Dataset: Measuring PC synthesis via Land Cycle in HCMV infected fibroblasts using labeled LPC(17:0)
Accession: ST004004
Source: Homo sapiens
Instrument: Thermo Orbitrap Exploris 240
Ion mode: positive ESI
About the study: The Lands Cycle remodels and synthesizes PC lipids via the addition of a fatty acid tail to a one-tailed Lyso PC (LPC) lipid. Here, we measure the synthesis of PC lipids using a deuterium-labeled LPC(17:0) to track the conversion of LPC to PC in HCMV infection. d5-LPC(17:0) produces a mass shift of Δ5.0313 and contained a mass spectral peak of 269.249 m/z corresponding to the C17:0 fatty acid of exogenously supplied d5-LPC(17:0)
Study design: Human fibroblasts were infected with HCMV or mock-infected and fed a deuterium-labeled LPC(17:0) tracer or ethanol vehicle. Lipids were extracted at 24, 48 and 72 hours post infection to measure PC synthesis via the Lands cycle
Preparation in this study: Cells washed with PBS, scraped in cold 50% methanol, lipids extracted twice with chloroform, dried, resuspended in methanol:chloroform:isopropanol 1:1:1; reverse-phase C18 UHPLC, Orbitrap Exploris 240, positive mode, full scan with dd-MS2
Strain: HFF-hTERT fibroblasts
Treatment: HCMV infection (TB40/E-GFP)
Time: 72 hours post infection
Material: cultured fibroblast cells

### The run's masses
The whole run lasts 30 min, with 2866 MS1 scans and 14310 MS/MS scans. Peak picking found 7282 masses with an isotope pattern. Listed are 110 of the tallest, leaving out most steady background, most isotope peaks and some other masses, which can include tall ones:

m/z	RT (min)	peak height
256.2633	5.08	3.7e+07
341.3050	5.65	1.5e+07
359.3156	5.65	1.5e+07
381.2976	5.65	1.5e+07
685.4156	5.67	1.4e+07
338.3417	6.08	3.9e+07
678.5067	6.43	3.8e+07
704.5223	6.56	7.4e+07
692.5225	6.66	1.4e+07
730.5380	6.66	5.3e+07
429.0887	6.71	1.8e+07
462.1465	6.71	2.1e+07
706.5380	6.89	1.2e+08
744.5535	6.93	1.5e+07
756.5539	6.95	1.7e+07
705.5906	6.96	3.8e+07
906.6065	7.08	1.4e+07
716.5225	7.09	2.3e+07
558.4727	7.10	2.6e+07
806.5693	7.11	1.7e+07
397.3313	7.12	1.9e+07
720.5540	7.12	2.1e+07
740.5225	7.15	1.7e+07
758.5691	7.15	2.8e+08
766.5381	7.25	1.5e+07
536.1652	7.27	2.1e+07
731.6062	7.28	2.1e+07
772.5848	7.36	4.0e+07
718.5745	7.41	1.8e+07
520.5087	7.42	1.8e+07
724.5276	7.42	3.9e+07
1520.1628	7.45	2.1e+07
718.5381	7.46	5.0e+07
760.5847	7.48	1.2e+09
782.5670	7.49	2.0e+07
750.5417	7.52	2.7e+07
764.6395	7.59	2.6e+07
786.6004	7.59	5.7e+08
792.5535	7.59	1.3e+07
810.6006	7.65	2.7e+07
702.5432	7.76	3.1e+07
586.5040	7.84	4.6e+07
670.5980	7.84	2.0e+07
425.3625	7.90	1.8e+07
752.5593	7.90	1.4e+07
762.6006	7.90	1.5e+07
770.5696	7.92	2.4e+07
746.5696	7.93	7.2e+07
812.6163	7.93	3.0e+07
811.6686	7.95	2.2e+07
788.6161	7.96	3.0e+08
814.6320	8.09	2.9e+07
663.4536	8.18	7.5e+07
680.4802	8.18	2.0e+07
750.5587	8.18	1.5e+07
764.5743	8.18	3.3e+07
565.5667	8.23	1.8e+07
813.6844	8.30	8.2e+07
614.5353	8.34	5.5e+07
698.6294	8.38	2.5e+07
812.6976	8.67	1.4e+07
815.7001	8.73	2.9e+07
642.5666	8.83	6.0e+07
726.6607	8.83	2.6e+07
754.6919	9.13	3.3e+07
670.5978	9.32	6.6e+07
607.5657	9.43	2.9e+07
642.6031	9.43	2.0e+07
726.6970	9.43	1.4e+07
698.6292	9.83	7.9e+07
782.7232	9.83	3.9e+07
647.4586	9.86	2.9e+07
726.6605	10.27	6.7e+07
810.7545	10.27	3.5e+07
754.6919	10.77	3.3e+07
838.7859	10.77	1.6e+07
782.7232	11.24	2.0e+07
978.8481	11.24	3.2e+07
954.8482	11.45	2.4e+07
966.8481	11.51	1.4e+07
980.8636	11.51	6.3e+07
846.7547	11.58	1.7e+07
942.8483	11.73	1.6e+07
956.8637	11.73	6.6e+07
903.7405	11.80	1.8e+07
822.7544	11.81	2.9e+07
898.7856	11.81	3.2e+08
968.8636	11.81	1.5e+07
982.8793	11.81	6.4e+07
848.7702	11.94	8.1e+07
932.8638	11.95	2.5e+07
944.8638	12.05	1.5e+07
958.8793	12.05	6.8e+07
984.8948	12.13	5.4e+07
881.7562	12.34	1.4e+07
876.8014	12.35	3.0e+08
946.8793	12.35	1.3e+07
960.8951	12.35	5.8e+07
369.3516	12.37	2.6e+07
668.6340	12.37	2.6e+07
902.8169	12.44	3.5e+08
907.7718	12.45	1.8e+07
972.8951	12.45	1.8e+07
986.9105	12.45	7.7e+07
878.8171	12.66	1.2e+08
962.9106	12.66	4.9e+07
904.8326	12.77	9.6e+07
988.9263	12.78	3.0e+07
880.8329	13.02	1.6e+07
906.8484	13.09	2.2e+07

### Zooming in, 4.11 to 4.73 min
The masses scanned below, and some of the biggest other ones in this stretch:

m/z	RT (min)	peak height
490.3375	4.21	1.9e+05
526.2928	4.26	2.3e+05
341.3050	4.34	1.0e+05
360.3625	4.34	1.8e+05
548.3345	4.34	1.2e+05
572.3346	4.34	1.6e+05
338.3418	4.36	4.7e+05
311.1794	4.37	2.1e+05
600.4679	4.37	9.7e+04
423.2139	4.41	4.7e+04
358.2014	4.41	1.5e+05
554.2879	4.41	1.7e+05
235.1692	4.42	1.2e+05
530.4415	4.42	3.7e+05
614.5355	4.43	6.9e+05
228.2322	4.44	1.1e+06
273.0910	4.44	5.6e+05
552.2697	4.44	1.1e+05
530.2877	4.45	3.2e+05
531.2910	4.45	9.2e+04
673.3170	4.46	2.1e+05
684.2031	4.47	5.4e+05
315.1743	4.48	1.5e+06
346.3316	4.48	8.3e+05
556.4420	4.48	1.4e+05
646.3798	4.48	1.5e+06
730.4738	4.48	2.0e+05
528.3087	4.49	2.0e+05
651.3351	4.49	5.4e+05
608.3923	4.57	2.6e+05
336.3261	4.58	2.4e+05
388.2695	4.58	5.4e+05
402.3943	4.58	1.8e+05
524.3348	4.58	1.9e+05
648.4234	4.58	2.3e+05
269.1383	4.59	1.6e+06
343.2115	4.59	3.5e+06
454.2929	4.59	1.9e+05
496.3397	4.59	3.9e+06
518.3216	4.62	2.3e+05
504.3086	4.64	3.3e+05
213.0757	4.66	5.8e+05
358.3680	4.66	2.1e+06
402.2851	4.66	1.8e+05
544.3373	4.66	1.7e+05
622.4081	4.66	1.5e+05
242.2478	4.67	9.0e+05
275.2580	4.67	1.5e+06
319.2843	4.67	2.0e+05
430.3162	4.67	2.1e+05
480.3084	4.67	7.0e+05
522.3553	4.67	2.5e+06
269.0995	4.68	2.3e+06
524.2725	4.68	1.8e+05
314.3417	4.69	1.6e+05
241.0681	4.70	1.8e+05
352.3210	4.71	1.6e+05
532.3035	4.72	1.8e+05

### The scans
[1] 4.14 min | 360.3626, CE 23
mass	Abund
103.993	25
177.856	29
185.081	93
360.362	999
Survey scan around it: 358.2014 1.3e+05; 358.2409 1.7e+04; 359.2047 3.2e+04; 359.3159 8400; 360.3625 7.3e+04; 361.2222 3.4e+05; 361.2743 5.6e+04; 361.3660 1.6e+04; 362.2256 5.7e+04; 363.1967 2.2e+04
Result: Tentative composition C25H46N+.

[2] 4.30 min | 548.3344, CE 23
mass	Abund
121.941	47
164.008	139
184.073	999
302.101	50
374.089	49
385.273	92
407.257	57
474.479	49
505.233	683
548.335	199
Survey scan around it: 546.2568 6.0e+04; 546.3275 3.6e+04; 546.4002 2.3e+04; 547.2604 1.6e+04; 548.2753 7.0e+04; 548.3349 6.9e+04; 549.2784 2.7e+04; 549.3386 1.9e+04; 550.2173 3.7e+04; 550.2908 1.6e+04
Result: Tentative composition C27H51NO8P+. This scan alone may not settle the call. Estimated probability 0.81. The spectrum may be mixed.
Fragment ions:
- 548.335: C27H51NO8P+ precursor
- 385.273: C25H37O3+
- 184.073: C5H15NO4P+

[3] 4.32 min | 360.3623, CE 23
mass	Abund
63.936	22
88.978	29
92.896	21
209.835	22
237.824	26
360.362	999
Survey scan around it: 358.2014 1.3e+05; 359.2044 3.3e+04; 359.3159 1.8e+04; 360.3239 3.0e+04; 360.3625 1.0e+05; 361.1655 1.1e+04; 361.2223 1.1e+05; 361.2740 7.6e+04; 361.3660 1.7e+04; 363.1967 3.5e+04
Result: Tentative composition C25H46N+.

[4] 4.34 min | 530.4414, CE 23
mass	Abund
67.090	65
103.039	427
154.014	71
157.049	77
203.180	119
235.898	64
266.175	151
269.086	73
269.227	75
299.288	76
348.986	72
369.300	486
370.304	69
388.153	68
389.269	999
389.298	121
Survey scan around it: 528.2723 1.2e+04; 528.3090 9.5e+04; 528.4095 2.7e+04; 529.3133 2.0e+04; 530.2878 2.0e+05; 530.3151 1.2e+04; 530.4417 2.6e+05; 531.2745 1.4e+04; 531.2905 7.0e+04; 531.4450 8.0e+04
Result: Tentative composition C30H60NO6+. Estimated probability 0.65.
Fragment ions:
- 369.300: C22H41O4+ loss of C8H19NO2
- 269.227: C20H29+
- 266.175: C15H24NO3+
- 203.180: C15H23+
- 157.049: C7H9O4+
- 103.039: C4H7O3+

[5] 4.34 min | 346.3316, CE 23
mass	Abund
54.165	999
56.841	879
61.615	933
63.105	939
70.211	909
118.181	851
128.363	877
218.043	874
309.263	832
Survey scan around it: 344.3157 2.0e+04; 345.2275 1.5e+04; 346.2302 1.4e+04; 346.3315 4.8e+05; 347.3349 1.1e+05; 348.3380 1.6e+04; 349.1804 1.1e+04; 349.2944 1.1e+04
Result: Tentative composition C20H44NO3+. This scan alone may not settle the call. Much of the strong signal is not assigned to this ion.

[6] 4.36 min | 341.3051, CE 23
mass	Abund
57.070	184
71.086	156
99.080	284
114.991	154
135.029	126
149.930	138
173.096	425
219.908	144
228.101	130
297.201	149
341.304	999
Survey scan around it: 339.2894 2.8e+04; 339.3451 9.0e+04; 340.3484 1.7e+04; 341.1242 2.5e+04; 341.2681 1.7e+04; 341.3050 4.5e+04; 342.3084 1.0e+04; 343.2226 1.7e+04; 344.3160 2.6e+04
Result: Tentative composition C21H41O3+. May be an in-source fragment.

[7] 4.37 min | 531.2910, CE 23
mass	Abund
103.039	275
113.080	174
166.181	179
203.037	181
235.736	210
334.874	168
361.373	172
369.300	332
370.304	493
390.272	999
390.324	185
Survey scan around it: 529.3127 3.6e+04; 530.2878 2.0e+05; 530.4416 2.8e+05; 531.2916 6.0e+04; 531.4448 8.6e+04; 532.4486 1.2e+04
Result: Tentative composition C26H45NO8P+. The selected precursor is its M+1 isotope peak. The spectrum may be mixed.

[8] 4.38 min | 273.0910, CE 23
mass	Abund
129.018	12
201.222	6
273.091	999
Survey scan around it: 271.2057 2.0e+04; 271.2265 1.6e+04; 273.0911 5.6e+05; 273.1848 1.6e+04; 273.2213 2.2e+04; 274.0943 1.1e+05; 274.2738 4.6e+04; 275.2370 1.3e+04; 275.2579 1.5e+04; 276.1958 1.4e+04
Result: Tentative composition C19H13O2+. This scan alone may not settle the call.

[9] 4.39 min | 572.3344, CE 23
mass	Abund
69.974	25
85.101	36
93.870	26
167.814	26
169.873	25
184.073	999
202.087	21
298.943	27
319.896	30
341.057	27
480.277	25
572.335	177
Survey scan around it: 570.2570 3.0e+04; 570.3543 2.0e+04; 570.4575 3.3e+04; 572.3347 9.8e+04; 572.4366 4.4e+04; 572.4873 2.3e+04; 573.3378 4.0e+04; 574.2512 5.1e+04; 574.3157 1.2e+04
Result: Tentative composition C29H51NO8P+. This scan alone may not settle the call. Estimated probability 0.71.
Fragment ions:
- 572.335: C29H51NO8P+ precursor
- 184.073: C5H15NO4P+

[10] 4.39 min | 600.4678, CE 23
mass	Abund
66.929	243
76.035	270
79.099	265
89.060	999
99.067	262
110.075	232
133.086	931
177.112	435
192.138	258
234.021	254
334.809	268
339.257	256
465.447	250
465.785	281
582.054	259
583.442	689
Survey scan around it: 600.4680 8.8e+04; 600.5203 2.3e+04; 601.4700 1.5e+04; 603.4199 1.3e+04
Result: The ion is C30H66NO10+. Estimated probability 1.00. Class: Organooxygen compounds.
Fragment ions:
- 583.442: C30H63O10+ loss of NH3
- 192.138: C12H18NO+
- 177.112: C8H17O4+
- 133.086: C6H13O3+
- 89.060: C4H9O2+

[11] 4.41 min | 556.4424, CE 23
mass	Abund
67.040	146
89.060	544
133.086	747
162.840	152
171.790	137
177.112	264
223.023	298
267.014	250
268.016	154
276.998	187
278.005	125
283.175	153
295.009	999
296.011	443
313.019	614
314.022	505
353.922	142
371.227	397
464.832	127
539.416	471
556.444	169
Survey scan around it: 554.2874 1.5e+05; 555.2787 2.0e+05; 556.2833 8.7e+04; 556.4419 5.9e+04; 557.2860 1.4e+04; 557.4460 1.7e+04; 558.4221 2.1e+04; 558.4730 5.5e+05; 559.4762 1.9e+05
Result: The ion is C28H62NO9+. The spectrum may be mixed.

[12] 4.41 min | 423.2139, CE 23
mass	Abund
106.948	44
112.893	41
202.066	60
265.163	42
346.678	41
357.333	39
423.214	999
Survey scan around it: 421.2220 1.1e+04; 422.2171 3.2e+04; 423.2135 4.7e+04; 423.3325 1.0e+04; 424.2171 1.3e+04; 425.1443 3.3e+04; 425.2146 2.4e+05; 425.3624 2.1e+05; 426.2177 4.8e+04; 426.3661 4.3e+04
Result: Tentative composition C24H32NaO5+. This ion alone may not settle the call.

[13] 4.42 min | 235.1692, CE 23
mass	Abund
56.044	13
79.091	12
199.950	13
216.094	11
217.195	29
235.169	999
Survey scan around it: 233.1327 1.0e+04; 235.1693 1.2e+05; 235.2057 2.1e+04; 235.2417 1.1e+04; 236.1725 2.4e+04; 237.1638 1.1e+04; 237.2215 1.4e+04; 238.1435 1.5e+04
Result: Tentative composition C15H23O2+.

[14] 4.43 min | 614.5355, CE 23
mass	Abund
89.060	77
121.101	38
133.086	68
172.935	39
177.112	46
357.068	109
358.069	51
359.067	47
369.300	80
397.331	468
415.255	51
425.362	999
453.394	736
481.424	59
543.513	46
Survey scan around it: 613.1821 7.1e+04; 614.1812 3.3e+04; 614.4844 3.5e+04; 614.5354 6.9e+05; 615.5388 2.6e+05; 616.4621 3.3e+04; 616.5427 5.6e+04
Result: Likely formula C36H68O6 ([M+NH4]+, ion C36H72NO6+). Estimated probability 0.99.
Fragment ions:
- 481.424: C30H57O4+ loss of C6H15NO2
- 453.394: C28H53O4+ loss of C8H19NO2
- 425.362: C26H49O4+ loss of C10H23NO2
- 397.331: C24H45O4+
- 369.300: C22H41O4+

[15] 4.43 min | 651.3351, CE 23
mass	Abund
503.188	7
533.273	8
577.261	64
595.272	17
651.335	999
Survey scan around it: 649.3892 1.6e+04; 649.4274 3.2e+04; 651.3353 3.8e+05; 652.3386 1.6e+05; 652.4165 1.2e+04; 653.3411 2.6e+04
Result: Tentative composition C32H52NaO12+. Estimated probability 0.51.
Fragment ions:
- 651.335: C32H52NaO12+ precursor
- 595.272: C28H44NaO12+ loss of C4H8
- 577.261: C28H42NaO11+ loss of C4H10O
- 533.273: C27H42NaO9+ loss of C5H10O3

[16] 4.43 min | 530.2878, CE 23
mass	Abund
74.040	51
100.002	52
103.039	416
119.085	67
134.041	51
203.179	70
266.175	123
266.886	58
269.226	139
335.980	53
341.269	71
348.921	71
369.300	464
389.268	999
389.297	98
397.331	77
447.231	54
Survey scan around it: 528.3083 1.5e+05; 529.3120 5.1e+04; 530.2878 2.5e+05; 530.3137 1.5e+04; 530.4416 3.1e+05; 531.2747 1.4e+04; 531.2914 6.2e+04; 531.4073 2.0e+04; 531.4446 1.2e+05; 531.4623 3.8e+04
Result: Tentative composition C26H45NO8P+. The spectrum may be mixed.
Fragment ions:
- 397.331: C24H45O4+ loss of C2NO4P
- 389.268: C24H37O4+ loss of C2H8NO4P
- 369.300: C22H41O4+ loss of C4H4NO4P
- 341.269: C20H37O4+ loss of C6H8NO4P
- 269.226: C20H29+
- 266.175: C15H24NO3+
- 203.179: C15H23+
- 119.085: C9H11+
- 103.039: C4H7O3+

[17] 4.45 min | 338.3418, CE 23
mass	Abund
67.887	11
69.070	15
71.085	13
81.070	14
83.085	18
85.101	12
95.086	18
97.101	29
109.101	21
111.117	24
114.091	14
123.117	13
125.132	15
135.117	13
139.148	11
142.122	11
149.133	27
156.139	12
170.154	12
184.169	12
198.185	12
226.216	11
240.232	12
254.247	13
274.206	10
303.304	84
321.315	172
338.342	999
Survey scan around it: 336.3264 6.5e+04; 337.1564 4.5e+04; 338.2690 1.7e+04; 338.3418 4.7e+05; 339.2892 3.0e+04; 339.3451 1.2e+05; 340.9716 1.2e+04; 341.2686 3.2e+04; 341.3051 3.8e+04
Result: The ion is C22H44NO+. Estimated probability 1.00.
Fragment ions:
- 338.342: C22H44NO+ precursor
- 321.315: C22H41O+ loss of NH3
- 303.304: C22H39+ loss of H2O + NH3
- 240.232: C15H30NO+ loss of C7H14
- 226.216: C14H28NO+ loss of C8H16
- 198.185: C12H24NO+ loss of C10H20
- 184.169: C11H22NO+ loss of C11H22
- 170.154: C10H20NO+ loss of C12H24
- 156.139: C9H18NO+ loss of C13H26
- 149.133: C11H17+
- 142.122: C8H16NO+ loss of C14H28
- 139.148: C10H19+ loss of C12H25NO
- 135.117: C10H15+
- 125.132: C9H17+
- 123.117: C9H15+
- 114.091: C6H12NO+
- 111.117: C8H15+
- 109.101: C8H13+
- 97.101: C7H13+
- 95.086: C7H11+
- 85.101: C6H13+
- 83.085: C6H11+
- 81.070: C6H9+
- 71.085: C5H11+
- 69.070: C5H9+

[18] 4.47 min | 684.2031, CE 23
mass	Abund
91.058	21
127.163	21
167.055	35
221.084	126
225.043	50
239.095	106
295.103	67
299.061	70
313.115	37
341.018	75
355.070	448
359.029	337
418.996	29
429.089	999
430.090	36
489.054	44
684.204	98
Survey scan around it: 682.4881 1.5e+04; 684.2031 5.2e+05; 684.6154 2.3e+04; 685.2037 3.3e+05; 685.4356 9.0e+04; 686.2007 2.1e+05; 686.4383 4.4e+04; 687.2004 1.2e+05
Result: Likely siloxane background ion. Estimated probability 0.95.

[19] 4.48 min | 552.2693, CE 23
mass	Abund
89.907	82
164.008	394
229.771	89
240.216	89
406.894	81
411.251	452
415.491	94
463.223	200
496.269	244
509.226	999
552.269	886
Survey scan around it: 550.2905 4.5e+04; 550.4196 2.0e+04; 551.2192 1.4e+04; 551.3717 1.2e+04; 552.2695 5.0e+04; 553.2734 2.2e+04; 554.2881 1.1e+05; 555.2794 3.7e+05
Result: Tentative composition C26H44NNaO8P+.
Fragment ions:
- 552.269: C26H44NNaO8P+ precursor
- 509.226: C24H39NaO8P+ loss of C2H5N
- 164.008: C2H8NNaO4P+

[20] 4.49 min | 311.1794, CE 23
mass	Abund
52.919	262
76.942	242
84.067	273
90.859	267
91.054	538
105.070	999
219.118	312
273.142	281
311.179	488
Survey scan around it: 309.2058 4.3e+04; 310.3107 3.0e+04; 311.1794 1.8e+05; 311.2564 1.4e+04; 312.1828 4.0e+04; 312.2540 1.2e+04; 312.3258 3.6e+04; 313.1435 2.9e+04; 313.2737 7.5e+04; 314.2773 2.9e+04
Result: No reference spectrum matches. No confident formula.

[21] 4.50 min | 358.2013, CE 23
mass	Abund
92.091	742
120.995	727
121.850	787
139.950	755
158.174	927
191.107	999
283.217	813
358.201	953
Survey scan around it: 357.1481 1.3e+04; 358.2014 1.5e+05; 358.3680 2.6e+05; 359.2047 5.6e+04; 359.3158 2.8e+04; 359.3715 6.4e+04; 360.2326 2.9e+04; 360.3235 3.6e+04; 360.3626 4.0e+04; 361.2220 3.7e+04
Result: Tentative composition C21H28NO4+. The spectrum may be mixed.

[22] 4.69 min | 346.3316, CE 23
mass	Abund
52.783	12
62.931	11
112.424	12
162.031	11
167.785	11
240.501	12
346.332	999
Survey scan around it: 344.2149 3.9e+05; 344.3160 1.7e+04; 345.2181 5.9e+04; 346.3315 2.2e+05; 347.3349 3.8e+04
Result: The ion is C20H44NO3+. This scan alone may not settle the call.

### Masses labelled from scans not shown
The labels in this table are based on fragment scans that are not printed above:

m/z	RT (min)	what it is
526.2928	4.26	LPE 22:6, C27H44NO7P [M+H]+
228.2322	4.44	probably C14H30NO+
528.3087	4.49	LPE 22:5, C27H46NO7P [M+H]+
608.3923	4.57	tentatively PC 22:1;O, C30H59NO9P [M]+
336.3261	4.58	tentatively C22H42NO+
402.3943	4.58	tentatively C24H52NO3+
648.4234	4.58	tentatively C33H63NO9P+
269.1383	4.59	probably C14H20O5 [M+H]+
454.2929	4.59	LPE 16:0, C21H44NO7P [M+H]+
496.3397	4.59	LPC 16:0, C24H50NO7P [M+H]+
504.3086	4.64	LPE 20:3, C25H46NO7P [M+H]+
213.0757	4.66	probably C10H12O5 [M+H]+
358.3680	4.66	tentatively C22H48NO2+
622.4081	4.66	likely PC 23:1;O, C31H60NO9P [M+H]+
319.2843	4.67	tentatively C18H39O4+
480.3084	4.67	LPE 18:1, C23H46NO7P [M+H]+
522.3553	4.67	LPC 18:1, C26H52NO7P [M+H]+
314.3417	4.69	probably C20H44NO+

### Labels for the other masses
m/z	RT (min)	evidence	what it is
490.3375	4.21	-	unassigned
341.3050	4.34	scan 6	tentatively C21H41O3+
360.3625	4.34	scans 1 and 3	tentatively C25H46N+
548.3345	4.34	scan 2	tentatively C27H51NO8P+ (the spectrum may be mixed)
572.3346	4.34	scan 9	tentatively C29H51NO8P+
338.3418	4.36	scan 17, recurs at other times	C22H44NO+ (perhaps background, or a peak's tail)
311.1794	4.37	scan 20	unassigned
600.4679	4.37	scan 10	C30H66NO10+
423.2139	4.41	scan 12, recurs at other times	tentatively C24H32NaO5+ (perhaps background, or a peak's tail)
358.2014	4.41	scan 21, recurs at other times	tentatively C21H28NO4+ (the spectrum may be mixed) (perhaps background, or a peak's tail)
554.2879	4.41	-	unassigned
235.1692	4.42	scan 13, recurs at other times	tentatively C15H23O2+ (perhaps background, or a peak's tail)
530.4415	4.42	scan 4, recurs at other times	tentatively C30H60NO6+ (perhaps background, or a peak's tail)
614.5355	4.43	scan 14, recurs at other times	probably C36H68O6 [M+NH4]+ (perhaps background, or a peak's tail)
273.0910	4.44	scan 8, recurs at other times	tentatively C19H13O2+ (perhaps background, or a peak's tail)
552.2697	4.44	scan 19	tentatively C26H44NNaO8P+
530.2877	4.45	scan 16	tentatively C26H45NO8P+ (the spectrum may be mixed)
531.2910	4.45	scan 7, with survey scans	probably an isotope peak of 530.2877
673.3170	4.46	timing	probably [M+2Na-H]+ of the molecule that gives 651.3351 (tentatively C32H52O12)
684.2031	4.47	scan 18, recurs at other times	probably a siloxane background ion (perhaps background, or a peak's tail)
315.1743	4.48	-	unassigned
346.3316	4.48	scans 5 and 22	tentatively C20H44NO3+ (the spectrum may be mixed)
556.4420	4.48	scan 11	probably C28H62NO9+ (the spectrum may be mixed)
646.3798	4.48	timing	probably [M+NH4]+ of the molecule that gives 651.3351 (tentatively C32H52O12)
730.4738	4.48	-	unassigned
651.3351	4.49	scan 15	tentatively C32H52NaO12+, which with 646.3798 and 673.3170 fits [M+Na]+ of C32H52O12
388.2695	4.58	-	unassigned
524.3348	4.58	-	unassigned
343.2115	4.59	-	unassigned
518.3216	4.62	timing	probably [M+Na]+ of the molecule that gives 496.3397 (LPC 16:0)
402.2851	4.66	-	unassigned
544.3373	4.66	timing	probably [M+Na]+ of the molecule that gives 522.3553 (LPC 18:1)
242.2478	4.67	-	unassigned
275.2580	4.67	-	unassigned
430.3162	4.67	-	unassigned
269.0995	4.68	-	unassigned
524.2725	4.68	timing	probably [M+2Na-H]+ of the molecule that gives 480.3084 (LPE 18:1)
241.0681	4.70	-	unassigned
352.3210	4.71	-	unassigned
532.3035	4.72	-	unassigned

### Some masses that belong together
- At 4.49 min, 3 masses probably come from one molecule, C32H52O12: 651.3351 [M+Na]+, 646.3798 [M+NH4]+ and 673.3170 [M+2Na-H]+.
- At 4.59 min, 2 masses probably come from one molecule, LPC 16:0 (C24H50NO7P): 496.3397 [M+H]+ and 518.3216 [M+Na]+.
- At 4.67 min, 2 masses probably come from one molecule, LPC 18:1 (C26H52NO7P): 522.3553 [M+H]+ and 544.3373 [M+Na]+.
- At 4.67 min, 2 masses probably come from one molecule, LPE 18:1 (C23H46NO7P): 480.3084 [M+H]+ and 524.2725 [M+2Na-H]+.